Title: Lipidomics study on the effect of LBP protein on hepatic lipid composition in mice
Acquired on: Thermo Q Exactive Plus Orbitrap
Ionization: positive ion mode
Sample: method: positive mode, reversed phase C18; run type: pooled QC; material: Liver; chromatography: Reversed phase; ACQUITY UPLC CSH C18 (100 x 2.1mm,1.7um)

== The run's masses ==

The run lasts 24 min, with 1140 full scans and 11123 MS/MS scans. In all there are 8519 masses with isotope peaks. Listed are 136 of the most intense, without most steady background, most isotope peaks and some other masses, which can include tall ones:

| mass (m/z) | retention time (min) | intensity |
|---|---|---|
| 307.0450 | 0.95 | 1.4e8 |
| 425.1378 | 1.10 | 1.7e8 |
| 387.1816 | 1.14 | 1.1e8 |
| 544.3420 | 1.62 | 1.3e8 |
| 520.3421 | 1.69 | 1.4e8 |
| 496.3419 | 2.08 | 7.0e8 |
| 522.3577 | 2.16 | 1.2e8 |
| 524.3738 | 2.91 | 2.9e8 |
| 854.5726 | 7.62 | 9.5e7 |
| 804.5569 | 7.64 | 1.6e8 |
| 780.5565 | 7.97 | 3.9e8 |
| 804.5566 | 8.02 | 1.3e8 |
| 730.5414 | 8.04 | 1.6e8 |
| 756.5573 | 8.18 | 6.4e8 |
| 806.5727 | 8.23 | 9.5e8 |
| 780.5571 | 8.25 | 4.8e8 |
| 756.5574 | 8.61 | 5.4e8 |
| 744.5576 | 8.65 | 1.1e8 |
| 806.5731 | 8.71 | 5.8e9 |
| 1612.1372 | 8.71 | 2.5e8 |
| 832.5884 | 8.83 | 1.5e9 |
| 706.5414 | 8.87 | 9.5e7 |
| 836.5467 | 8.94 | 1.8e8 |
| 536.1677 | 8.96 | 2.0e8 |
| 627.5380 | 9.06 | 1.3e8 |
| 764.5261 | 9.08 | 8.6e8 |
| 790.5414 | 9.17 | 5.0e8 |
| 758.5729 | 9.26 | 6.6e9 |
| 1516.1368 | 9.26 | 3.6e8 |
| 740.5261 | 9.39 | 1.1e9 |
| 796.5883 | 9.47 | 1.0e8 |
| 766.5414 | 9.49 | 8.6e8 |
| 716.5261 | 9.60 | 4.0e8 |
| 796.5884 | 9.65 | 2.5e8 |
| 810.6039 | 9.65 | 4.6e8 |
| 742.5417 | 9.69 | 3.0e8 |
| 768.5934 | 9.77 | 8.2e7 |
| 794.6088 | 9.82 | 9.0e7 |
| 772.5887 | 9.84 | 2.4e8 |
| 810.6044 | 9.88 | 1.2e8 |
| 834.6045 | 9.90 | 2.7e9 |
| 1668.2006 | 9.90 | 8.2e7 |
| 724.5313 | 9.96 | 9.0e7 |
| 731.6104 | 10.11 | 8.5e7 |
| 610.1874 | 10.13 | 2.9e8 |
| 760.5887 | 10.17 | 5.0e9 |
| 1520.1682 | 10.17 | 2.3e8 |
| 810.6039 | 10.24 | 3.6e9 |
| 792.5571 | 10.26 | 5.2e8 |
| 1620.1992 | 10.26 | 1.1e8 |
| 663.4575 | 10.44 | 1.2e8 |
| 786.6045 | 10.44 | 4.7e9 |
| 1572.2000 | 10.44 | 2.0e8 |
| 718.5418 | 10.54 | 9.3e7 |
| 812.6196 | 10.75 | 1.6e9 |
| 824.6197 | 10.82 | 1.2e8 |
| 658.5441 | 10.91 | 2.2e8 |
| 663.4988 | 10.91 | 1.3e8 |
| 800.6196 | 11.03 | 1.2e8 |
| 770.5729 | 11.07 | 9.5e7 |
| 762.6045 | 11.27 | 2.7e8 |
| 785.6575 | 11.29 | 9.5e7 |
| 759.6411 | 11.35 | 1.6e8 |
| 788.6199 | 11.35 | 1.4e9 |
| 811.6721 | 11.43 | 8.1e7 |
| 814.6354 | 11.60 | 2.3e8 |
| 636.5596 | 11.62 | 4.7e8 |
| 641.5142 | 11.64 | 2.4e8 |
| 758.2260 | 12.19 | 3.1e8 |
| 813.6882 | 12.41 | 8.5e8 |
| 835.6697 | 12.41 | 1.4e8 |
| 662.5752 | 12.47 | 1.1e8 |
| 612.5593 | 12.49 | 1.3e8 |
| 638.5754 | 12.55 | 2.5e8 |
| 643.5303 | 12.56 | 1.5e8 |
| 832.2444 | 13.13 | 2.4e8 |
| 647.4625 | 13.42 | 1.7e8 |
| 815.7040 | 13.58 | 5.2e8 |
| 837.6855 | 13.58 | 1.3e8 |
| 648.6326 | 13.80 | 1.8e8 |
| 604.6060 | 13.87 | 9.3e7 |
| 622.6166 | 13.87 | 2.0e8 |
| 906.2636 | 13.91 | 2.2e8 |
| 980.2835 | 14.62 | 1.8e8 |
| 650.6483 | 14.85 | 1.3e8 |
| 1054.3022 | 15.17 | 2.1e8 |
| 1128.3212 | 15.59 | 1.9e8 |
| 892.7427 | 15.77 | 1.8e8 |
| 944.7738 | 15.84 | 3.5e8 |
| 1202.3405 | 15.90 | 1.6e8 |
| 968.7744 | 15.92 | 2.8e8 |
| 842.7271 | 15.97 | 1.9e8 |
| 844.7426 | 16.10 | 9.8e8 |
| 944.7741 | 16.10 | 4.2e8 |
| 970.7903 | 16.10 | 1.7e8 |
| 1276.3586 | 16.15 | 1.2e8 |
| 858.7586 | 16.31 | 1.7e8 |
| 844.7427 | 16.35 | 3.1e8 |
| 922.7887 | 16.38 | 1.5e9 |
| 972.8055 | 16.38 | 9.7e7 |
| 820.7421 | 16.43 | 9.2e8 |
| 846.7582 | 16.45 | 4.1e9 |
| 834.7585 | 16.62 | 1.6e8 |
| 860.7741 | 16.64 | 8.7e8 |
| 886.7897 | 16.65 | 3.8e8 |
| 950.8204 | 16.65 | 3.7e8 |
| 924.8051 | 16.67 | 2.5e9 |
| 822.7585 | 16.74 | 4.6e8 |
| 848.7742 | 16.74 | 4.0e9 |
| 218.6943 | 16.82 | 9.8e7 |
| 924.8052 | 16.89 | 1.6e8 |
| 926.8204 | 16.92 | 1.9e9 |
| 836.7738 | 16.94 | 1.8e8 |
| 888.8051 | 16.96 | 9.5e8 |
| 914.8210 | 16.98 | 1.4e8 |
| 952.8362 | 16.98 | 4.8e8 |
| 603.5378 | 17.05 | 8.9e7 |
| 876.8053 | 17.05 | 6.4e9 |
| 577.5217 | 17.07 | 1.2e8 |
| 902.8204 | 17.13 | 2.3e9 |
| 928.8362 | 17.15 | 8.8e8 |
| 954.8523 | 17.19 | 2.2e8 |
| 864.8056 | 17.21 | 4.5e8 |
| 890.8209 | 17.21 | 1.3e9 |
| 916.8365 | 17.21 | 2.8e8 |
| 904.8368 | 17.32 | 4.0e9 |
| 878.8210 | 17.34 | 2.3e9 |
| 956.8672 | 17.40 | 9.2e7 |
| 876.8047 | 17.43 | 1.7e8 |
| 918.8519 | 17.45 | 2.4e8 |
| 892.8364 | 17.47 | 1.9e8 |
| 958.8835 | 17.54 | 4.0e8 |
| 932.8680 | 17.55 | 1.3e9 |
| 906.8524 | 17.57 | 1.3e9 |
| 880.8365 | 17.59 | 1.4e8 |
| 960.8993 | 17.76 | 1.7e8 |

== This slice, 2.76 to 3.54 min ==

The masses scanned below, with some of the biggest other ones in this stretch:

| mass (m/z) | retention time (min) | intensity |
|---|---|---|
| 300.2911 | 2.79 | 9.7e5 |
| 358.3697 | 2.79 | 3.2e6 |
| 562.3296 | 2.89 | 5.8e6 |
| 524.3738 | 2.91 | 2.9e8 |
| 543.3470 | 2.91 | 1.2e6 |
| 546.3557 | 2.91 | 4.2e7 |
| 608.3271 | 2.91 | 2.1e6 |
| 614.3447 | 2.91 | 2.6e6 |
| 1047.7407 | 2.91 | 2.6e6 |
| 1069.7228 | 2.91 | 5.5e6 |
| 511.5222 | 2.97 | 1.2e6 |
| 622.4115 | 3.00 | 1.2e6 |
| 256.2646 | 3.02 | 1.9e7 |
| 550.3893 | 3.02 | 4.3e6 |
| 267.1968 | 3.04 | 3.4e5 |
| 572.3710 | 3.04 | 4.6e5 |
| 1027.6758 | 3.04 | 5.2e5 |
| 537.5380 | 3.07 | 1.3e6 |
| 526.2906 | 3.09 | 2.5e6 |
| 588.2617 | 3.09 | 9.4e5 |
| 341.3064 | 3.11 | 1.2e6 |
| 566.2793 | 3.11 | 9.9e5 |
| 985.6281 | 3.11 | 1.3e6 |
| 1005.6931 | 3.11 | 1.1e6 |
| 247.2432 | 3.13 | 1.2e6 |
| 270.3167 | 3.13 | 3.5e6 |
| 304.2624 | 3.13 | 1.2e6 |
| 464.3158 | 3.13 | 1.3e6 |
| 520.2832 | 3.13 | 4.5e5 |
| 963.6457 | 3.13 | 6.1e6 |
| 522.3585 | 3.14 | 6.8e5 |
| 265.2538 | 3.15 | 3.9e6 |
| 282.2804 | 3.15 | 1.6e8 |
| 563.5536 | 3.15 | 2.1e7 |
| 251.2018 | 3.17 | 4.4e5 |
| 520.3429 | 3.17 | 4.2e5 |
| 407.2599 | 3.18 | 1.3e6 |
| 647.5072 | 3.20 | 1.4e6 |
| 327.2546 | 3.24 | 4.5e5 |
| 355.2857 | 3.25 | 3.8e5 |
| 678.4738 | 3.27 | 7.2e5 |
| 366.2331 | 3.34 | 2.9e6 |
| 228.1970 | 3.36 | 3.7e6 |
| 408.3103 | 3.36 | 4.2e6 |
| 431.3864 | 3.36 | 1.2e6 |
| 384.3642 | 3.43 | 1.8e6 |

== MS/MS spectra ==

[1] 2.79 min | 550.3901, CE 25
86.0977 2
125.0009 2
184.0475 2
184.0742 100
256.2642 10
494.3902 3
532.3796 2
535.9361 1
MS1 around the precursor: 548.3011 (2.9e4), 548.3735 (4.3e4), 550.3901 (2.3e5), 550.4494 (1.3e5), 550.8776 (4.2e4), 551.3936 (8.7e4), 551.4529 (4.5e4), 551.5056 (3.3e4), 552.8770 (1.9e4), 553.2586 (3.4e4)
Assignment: Lipid LPC 20:1 (C28H56NO7P, [M+H]+); chains and positions are not fixed.
Fragment ions: 184.0742 C5H15NO4P+

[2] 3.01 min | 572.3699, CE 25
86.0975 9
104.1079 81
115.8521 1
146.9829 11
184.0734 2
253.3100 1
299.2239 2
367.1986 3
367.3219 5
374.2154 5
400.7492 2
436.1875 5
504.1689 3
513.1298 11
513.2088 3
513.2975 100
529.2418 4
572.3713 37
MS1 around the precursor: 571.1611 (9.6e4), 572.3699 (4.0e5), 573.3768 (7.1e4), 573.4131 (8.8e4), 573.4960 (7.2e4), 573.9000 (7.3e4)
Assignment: This mass peaks at the same time as that of scan 1, and the two masses fit one molecule, C28H56NO7P, as [M+H]+ there and [M+Na]+ here. That would make the ion C28H56NNaO7P+.
Fragment ions: 86.0975 C5H12N+; 104.1079 C5H14NO+; 146.9829 C2H5NaO4P+; 367.3219 C21H44NaO3+; 513.2975 C25H47NaO7P+ loss of C3H9N; 572.3713 precursor

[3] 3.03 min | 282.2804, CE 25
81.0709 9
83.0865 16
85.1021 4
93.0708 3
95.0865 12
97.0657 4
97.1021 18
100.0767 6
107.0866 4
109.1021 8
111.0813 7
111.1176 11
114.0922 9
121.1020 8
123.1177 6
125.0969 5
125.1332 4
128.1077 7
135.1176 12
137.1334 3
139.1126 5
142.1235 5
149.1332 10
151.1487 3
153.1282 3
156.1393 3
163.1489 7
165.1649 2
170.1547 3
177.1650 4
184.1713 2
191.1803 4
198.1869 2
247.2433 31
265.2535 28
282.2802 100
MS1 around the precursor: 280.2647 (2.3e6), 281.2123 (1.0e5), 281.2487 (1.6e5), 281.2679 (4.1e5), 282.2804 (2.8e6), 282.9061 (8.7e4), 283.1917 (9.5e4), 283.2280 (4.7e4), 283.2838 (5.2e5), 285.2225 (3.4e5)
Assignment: Ion formula C18H36NO+; adduct and structure open. Likely class: Fatty Acyls.
Fragment ions: 81.0709 C6H9+; 83.0865 C6H11+; 85.1021 C6H13+; 93.0708 C7H9+; 95.0865 C7H11+; 97.0657 C6H9O+; 97.1021 C7H13+; 100.0767 C5H10NO+; 107.0866 C8H11+; 109.1021 C8H13+; 111.0813 C7H11O+; 111.1176 C8H15+; 114.0922 C6H12NO+; 121.1020 C9H13+; 123.1177 C9H15+; 125.0969 C8H13O+; 125.1332 C9H17+; 128.1077 C7H14NO+; 135.1176 C10H15+; 137.1334 C10H17+; 139.1126 C9H15O+; 142.1235 C8H16NO+; 149.1332 C11H17+; 151.1487 C11H19+; 153.1282 C10H17O+; 156.1393 C9H18NO+; 165.1649 C12H21+; 170.1547 C10H20NO+; 184.1713 C11H22NO+ loss of C7H14; 198.1869 C12H24NO+ loss of C6H12; 247.2433 C18H31+ loss of H2O + NH3; 282.2802 precursor

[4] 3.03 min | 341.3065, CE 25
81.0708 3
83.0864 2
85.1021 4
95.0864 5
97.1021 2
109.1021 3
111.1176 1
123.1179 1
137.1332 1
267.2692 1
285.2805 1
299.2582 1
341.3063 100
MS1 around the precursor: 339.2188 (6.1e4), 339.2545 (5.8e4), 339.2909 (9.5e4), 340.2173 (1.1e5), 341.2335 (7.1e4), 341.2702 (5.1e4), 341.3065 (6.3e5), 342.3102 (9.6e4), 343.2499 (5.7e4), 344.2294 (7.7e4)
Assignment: Ion formula C21H41O3+; adduct and structure open. Likely class: Glycerolipids.
Fragment ions: 81.0708 C6H9+; 83.0864 C6H11+; 85.1021 C6H13+; 95.0864 C7H11+; 97.1021 C7H13+; 109.1021 C8H13+; 111.1176 C8H15+; 123.1179 C9H15+; 137.1332 C10H17+; 285.2805 C18H37O2+ loss of C3H4O; 341.3063 precursor

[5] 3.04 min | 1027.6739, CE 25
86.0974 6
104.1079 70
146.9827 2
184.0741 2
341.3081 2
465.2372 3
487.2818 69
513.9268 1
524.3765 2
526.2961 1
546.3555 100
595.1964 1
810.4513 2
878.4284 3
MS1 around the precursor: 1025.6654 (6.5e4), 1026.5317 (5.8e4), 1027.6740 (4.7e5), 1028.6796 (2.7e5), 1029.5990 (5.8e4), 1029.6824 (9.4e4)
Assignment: Low-mass fragments fit 104.1079 C5H14NO+, 86.0974 C5H12N+. No formula scored well. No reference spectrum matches.

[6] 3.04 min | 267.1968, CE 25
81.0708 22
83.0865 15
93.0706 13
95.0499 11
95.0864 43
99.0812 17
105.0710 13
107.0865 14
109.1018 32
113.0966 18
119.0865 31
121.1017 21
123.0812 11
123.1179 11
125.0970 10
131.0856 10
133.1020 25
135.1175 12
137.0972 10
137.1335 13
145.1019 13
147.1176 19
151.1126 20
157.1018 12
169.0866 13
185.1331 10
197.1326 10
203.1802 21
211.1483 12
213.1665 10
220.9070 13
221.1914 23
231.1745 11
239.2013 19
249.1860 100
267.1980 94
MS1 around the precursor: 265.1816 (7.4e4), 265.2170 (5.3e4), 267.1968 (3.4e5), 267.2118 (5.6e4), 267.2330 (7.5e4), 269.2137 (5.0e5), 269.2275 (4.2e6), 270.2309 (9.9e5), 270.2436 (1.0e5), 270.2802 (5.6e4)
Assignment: Ion formula C16H27O3+; adduct and structure open.
Fragment ions: 81.0708 C6H9+; 83.0865 C6H11+; 93.0706 C7H9+; 95.0499 C6H7O+; 95.0864 C7H11+; 99.0812 C6H11O+; 105.0710 C8H9+; 107.0865 C8H11+; 109.1018 C8H13+; 113.0966 C7H13O+; 119.0865 C9H11+; 121.1017 C9H13+; 123.0812 C8H11O+; 123.1179 C9H15+; 125.0970 C8H13O+; 133.1020 C10H13+; 135.1175 C10H15+; 137.0972 C9H13O+; 137.1335 C10H17+; 145.1019 C11H13+; 147.1176 C11H15+; 151.1126 C10H15O+; 169.0866 C9H13O3+ loss of C7H14; 185.1331 C14H17+; 203.1802 C15H23+ loss of CH2O2 + H2O; 213.1665 C16H21+ loss of 3 H2O; 221.1914 C15H25O+ loss of CH2O2; 249.1860 C16H25O2+ loss of H2O; 267.1980 precursor

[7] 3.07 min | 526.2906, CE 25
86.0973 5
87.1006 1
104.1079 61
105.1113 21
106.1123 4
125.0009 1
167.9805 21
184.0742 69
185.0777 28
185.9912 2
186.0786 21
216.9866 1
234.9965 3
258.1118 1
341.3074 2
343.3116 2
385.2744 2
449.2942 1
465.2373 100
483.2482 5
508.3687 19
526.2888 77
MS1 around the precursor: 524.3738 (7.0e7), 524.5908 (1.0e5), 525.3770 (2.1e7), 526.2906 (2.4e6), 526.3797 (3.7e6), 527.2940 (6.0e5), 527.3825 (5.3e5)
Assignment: Low-mass fragments fit 104.1079 C5H14NO+, 86.0973 C5H12N+. No formula scored well. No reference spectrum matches. The spectrum may be mixed.

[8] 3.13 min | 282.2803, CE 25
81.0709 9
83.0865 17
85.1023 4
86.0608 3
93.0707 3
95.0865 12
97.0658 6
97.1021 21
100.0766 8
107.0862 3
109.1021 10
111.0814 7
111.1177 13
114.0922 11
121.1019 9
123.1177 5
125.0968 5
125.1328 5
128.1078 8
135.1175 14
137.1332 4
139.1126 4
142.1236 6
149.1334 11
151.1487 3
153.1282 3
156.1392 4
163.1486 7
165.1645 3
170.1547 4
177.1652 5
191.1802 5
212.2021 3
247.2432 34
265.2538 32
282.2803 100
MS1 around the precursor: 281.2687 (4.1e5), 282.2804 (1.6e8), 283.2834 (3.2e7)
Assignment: Ion formula C18H36NO+; adduct and structure open. Likely class: Fatty Acyls.
Fragment ions: 81.0709 C6H9+; 83.0865 C6H11+; 85.1023 C6H13+; 86.0608 C4H8NO+; 93.0707 C7H9+; 95.0865 C7H11+; 97.0658 C6H9O+; 97.1021 C7H13+; 100.0766 C5H10NO+; 107.0862 C8H11+; 109.1021 C8H13+; 111.0814 C7H11O+; 111.1177 C8H15+; 114.0922 C6H12NO+; 121.1019 C9H13+; 123.1177 C9H15+; 125.0968 C8H13O+; 125.1328 C9H17+; 128.1078 C7H14NO+; 135.1175 C10H15+; 137.1332 C10H17+; 139.1126 C9H15O+; 142.1236 C8H16NO+; 149.1334 C11H17+; 151.1487 C11H19+; 153.1282 C10H17O+; 156.1392 C9H18NO+; 165.1645 C12H21+; 170.1547 C10H20NO+; 212.2021 C13H26NO+ loss of C5H10; 247.2432 C18H31+ loss of H2O + NH3; 265.2538 C18H33O+ loss of NH3; 282.2803 precursor

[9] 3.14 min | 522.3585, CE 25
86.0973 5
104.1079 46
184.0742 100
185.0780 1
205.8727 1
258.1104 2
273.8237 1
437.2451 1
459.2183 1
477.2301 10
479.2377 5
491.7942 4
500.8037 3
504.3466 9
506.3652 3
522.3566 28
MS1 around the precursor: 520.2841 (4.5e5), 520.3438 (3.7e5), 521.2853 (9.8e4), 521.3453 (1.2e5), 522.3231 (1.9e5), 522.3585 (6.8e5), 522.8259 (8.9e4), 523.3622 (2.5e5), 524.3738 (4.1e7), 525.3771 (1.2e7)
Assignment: [M+H]+ of LPC 18:1, C26H52NO7P (rule-based lipid annotation).
Fragment ions: 86.0973 C5H12N+; 104.1079 C5H14NO+; 184.0742 C5H15NO4P+; 522.3566 precursor

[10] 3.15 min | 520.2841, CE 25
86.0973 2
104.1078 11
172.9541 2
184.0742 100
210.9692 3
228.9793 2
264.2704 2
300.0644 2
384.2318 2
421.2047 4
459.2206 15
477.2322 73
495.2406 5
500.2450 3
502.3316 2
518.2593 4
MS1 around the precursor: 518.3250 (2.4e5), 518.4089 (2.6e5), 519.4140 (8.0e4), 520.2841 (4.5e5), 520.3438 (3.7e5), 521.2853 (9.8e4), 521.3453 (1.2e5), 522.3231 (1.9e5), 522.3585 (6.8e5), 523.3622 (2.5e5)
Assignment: Low-mass fragments fit 104.1078 C5H14NO+. Ranked ion formulas (unconfirmed): C20H47N3O8PS+ 0.19. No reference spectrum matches.

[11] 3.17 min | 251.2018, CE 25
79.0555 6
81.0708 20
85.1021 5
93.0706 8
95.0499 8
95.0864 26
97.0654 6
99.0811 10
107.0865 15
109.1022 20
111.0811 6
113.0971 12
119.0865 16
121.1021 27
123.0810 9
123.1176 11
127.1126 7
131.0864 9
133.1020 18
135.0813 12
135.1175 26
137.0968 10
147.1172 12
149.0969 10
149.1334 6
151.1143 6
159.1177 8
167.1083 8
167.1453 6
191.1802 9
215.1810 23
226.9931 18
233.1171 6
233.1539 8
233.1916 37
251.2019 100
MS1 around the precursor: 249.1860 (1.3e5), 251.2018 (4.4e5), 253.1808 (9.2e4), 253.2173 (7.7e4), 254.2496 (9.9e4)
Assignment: Ion formula C16H27O2+; adduct and structure open.
Fragment ions: 79.0555 C6H7+; 81.0708 C6H9+; 85.1021 C6H13+; 93.0706 C7H9+; 95.0499 C6H7O+; 95.0864 C7H11+; 97.0654 C6H9O+; 99.0811 C6H11O+; 107.0865 C8H11+; 109.1022 C8H13+; 111.0811 C7H11O+; 113.0971 C7H13O+; 119.0865 C9H11+; 121.1021 C9H13+; 123.0810 C8H11O+; 123.1176 C9H15+; 127.1126 C8H15O+; 131.0864 C10H11+; 133.1020 C10H13+; 135.0813 C9H11O+; 135.1175 C10H15+; 137.0968 C9H13O+; 147.1172 C11H15+; 149.0969 C10H13O+; 149.1334 C11H17+; 167.1083 C10H15O2+ loss of C6H12; 167.1453 C11H19O+ loss of C5H8O; 191.1802 C14H23+ loss of C2H4O2; 215.1810 C16H23+ loss of 2 H2O; 233.1916 C16H25O+ loss of H2O; 251.2019 precursor

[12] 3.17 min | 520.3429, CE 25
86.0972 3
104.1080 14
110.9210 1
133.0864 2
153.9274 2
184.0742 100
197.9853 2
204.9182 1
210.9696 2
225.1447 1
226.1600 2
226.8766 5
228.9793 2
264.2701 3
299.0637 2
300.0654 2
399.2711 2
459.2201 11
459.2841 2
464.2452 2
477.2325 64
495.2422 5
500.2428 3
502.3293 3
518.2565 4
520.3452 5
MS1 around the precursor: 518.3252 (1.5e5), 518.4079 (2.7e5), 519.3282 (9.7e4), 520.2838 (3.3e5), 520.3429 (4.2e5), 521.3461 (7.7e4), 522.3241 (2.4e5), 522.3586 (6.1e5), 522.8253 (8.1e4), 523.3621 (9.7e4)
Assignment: [M+H]+ of LPC 18:2, C26H50NO7P (rule-based lipid annotation).
Fragment ions: 104.1080 C5H14NO+; 184.0742 C5H15NO4P+; 520.3452 precursor

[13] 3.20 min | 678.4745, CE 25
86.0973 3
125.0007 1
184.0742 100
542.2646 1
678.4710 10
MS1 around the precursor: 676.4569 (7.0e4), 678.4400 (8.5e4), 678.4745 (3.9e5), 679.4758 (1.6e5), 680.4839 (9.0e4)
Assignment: Ion formula probably C35H69NO9P+. Likely class: Glycerophospholipids.
Fragment ions: 184.0742 C5H15NO4P+; 678.4710 precursor

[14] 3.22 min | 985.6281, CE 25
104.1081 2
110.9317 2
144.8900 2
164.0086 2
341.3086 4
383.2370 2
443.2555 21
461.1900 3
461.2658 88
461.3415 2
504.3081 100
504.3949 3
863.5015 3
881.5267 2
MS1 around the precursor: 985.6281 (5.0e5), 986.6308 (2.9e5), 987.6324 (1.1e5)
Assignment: Ion formula C46H96N2NaO14P2+; adduct and structure open. Likely class: Glycerophospholipids.

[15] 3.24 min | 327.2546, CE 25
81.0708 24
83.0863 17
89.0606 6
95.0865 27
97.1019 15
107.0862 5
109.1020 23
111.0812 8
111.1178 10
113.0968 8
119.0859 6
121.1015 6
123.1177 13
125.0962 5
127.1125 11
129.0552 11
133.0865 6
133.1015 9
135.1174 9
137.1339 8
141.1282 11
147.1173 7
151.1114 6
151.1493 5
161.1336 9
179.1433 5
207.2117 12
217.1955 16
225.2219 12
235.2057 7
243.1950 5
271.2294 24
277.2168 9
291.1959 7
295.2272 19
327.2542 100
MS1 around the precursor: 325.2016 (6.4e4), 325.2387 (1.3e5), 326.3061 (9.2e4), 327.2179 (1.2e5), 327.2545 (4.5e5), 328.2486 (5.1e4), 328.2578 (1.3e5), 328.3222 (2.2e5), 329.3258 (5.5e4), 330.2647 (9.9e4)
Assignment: Ion formula C19H35O4+; adduct and structure open.
Fragment ions: 81.0708 C6H9+; 83.0863 C6H11+; 95.0865 C7H11+; 97.1019 C7H13+; 107.0862 C8H11+; 109.1020 C8H13+; 111.0812 C7H11O+; 111.1178 C8H15+; 113.0968 C7H13O+; 119.0859 C9H11+; 121.1015 C9H13+; 123.1177 C9H15+; 125.0962 C8H13O+; 127.1125 C8H15O+; 129.0552 C6H9O3+; 133.1015 C10H13+; 135.1174 C10H15+; 137.1339 C10H17+; 141.1282 C9H17O+; 147.1173 C11H15+; 151.1493 C11H19+; 161.1336 C12H17+; 207.2117 C15H27+; 271.2294 C16H31O3+ loss of C3H4O; 327.2542 precursor

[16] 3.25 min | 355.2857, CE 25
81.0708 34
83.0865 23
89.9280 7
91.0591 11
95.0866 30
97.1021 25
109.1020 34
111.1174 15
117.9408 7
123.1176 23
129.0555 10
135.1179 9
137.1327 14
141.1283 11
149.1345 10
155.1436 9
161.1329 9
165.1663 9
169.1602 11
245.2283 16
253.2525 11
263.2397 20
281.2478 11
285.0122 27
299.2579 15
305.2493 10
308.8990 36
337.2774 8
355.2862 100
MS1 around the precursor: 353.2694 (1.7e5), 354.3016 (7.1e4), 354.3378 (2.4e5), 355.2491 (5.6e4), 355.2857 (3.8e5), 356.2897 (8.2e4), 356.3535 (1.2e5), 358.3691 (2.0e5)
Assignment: Ion formula C21H39O4+; adduct and structure open.
Fragment ions: 81.0708 C6H9+; 83.0865 C6H11+; 95.0866 C7H11+; 97.1021 C7H13+; 109.1020 C8H13+; 111.1174 C8H15+; 123.1176 C9H15+; 129.0555 C6H9O3+; 135.1179 C10H15+; 137.1327 C10H17+; 141.1283 C9H17O+; 149.1345 C11H17+; 155.1436 C10H19O+; 169.1602 C11H21O+; 245.2283 C18H29+; 263.2397 C18H31O+ loss of C3H8O3; 305.2493 C20H33O2+; 337.2774 C21H37O3+ loss of H2O; 355.2862 precursor

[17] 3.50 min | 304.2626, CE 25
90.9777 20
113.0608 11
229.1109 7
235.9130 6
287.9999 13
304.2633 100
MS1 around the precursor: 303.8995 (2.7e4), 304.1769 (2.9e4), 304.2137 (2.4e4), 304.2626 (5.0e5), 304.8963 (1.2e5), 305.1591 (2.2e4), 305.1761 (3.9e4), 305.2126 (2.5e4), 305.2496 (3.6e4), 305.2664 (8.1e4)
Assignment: This mass peaks at the same time as that of scan 3, and together they fit one molecule, C18H35NO, as [M+H]+ there and [M+Na]+ here. The ion is then C18H35NNaO+.

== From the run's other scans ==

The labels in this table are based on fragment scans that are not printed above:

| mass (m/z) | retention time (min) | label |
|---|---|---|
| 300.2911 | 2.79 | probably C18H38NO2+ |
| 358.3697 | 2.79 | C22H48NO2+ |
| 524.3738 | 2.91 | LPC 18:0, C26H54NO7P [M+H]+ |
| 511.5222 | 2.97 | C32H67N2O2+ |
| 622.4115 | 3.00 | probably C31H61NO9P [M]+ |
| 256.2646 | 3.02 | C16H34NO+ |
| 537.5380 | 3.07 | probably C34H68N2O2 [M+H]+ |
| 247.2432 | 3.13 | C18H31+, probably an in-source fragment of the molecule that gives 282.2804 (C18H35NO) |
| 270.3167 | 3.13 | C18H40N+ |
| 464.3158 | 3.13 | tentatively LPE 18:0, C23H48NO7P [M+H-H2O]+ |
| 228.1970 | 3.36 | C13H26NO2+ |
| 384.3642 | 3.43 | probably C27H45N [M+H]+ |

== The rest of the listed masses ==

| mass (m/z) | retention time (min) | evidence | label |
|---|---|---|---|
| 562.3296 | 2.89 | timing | probably [M+K]+ of the molecule that gives 524.3738 (LPC 18:0) |
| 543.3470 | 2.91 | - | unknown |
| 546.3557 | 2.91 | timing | probably [M+Na]+ of the molecule that gives 524.3738 (LPC 18:0) |
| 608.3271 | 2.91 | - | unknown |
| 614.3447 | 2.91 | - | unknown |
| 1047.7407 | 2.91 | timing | probably [2M+H]+ of the molecule that gives 524.3738 (LPC 18:0) |
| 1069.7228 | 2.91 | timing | probably [2M+Na]+ of the molecule that gives 524.3738 (LPC 18:0) |
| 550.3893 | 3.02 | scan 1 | LPC 20:1, C28H56NO7P [M+H]+ |
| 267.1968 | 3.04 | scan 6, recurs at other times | C16H27O3+ (perhaps background, or a peak's tail) |
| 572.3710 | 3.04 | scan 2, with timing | probably [M+Na]+ of the molecule that gives 550.3893 (LPC 20:1) |
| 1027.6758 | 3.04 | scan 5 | unknown |
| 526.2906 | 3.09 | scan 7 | unknown |
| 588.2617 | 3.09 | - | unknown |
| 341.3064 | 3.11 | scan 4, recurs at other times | C21H41O3+ (perhaps background, or a peak's tail) |
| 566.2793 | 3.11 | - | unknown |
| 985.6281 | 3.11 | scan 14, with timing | probably [2M+Na]+ of the molecule that gives 464.3158 (tentatively LPE 18:0) |
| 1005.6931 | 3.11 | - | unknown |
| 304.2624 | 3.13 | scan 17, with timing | probably [M+Na]+ of the molecule that gives 282.2804 (C18H35NO) |
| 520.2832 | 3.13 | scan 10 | unknown |
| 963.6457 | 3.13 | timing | probably [2M+H]+ of the molecule that gives 464.3158 (tentatively LPE 18:0) |
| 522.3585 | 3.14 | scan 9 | LPC 18:1, C26H52NO7P [M+H]+ |
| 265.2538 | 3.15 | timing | probably [M+H-NH3]+ of the molecule that gives 282.2804 (C18H35NO) |
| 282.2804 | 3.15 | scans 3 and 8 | C18H36NO+, which with 304.2624, 563.5536, 265.2538 and 247.2432 fits [M+H]+ of C18H35NO |
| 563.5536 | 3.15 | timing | probably [2M+H]+ of the molecule that gives 282.2804 (C18H35NO) |
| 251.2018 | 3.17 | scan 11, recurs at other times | C16H27O2+ (perhaps background, or a peak's tail) |
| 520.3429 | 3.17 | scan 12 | LPC 18:2, C26H50NO7P [M+H]+ |
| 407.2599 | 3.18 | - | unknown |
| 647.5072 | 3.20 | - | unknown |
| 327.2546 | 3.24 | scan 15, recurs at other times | C19H35O4+ (perhaps background, or a peak's tail) |
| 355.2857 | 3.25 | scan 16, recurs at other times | C21H39O4+ (perhaps background, or a peak's tail) |
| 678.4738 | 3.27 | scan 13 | tentatively C35H69NO9P+ |
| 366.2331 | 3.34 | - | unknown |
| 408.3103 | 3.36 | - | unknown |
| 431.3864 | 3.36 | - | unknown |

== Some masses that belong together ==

- At 2.91 min, 5 masses probably come from one molecule, LPC 18:0 (C26H54NO7P): 524.3738 [M+H]+, 546.3557 [M+Na]+, 562.3296 [M+K]+, 1047.7407 [2M+H]+ and 1069.7228 [2M+Na]+.
- At 3.02 min, 2 masses probably come from one molecule, LPC 20:1 (C28H56NO7P): 550.3893 [M+H]+ and 572.3710 [M+Na]+.
- At 3.13 min, 3 masses probably come from one molecule, tentatively LPE 18:0 (C23H48NO7P): 464.3158 [M+H-H2O]+, 963.6457 [2M+H]+ and 985.6281 [2M+Na]+.
- At 3.15 min, 5 masses probably come from one molecule, C18H35NO: 282.2804 [M+H]+, 304.2624 [M+Na]+, 563.5536 [2M+H]+, 265.2538 [M+H-NH3]+ and 247.2432 fragment.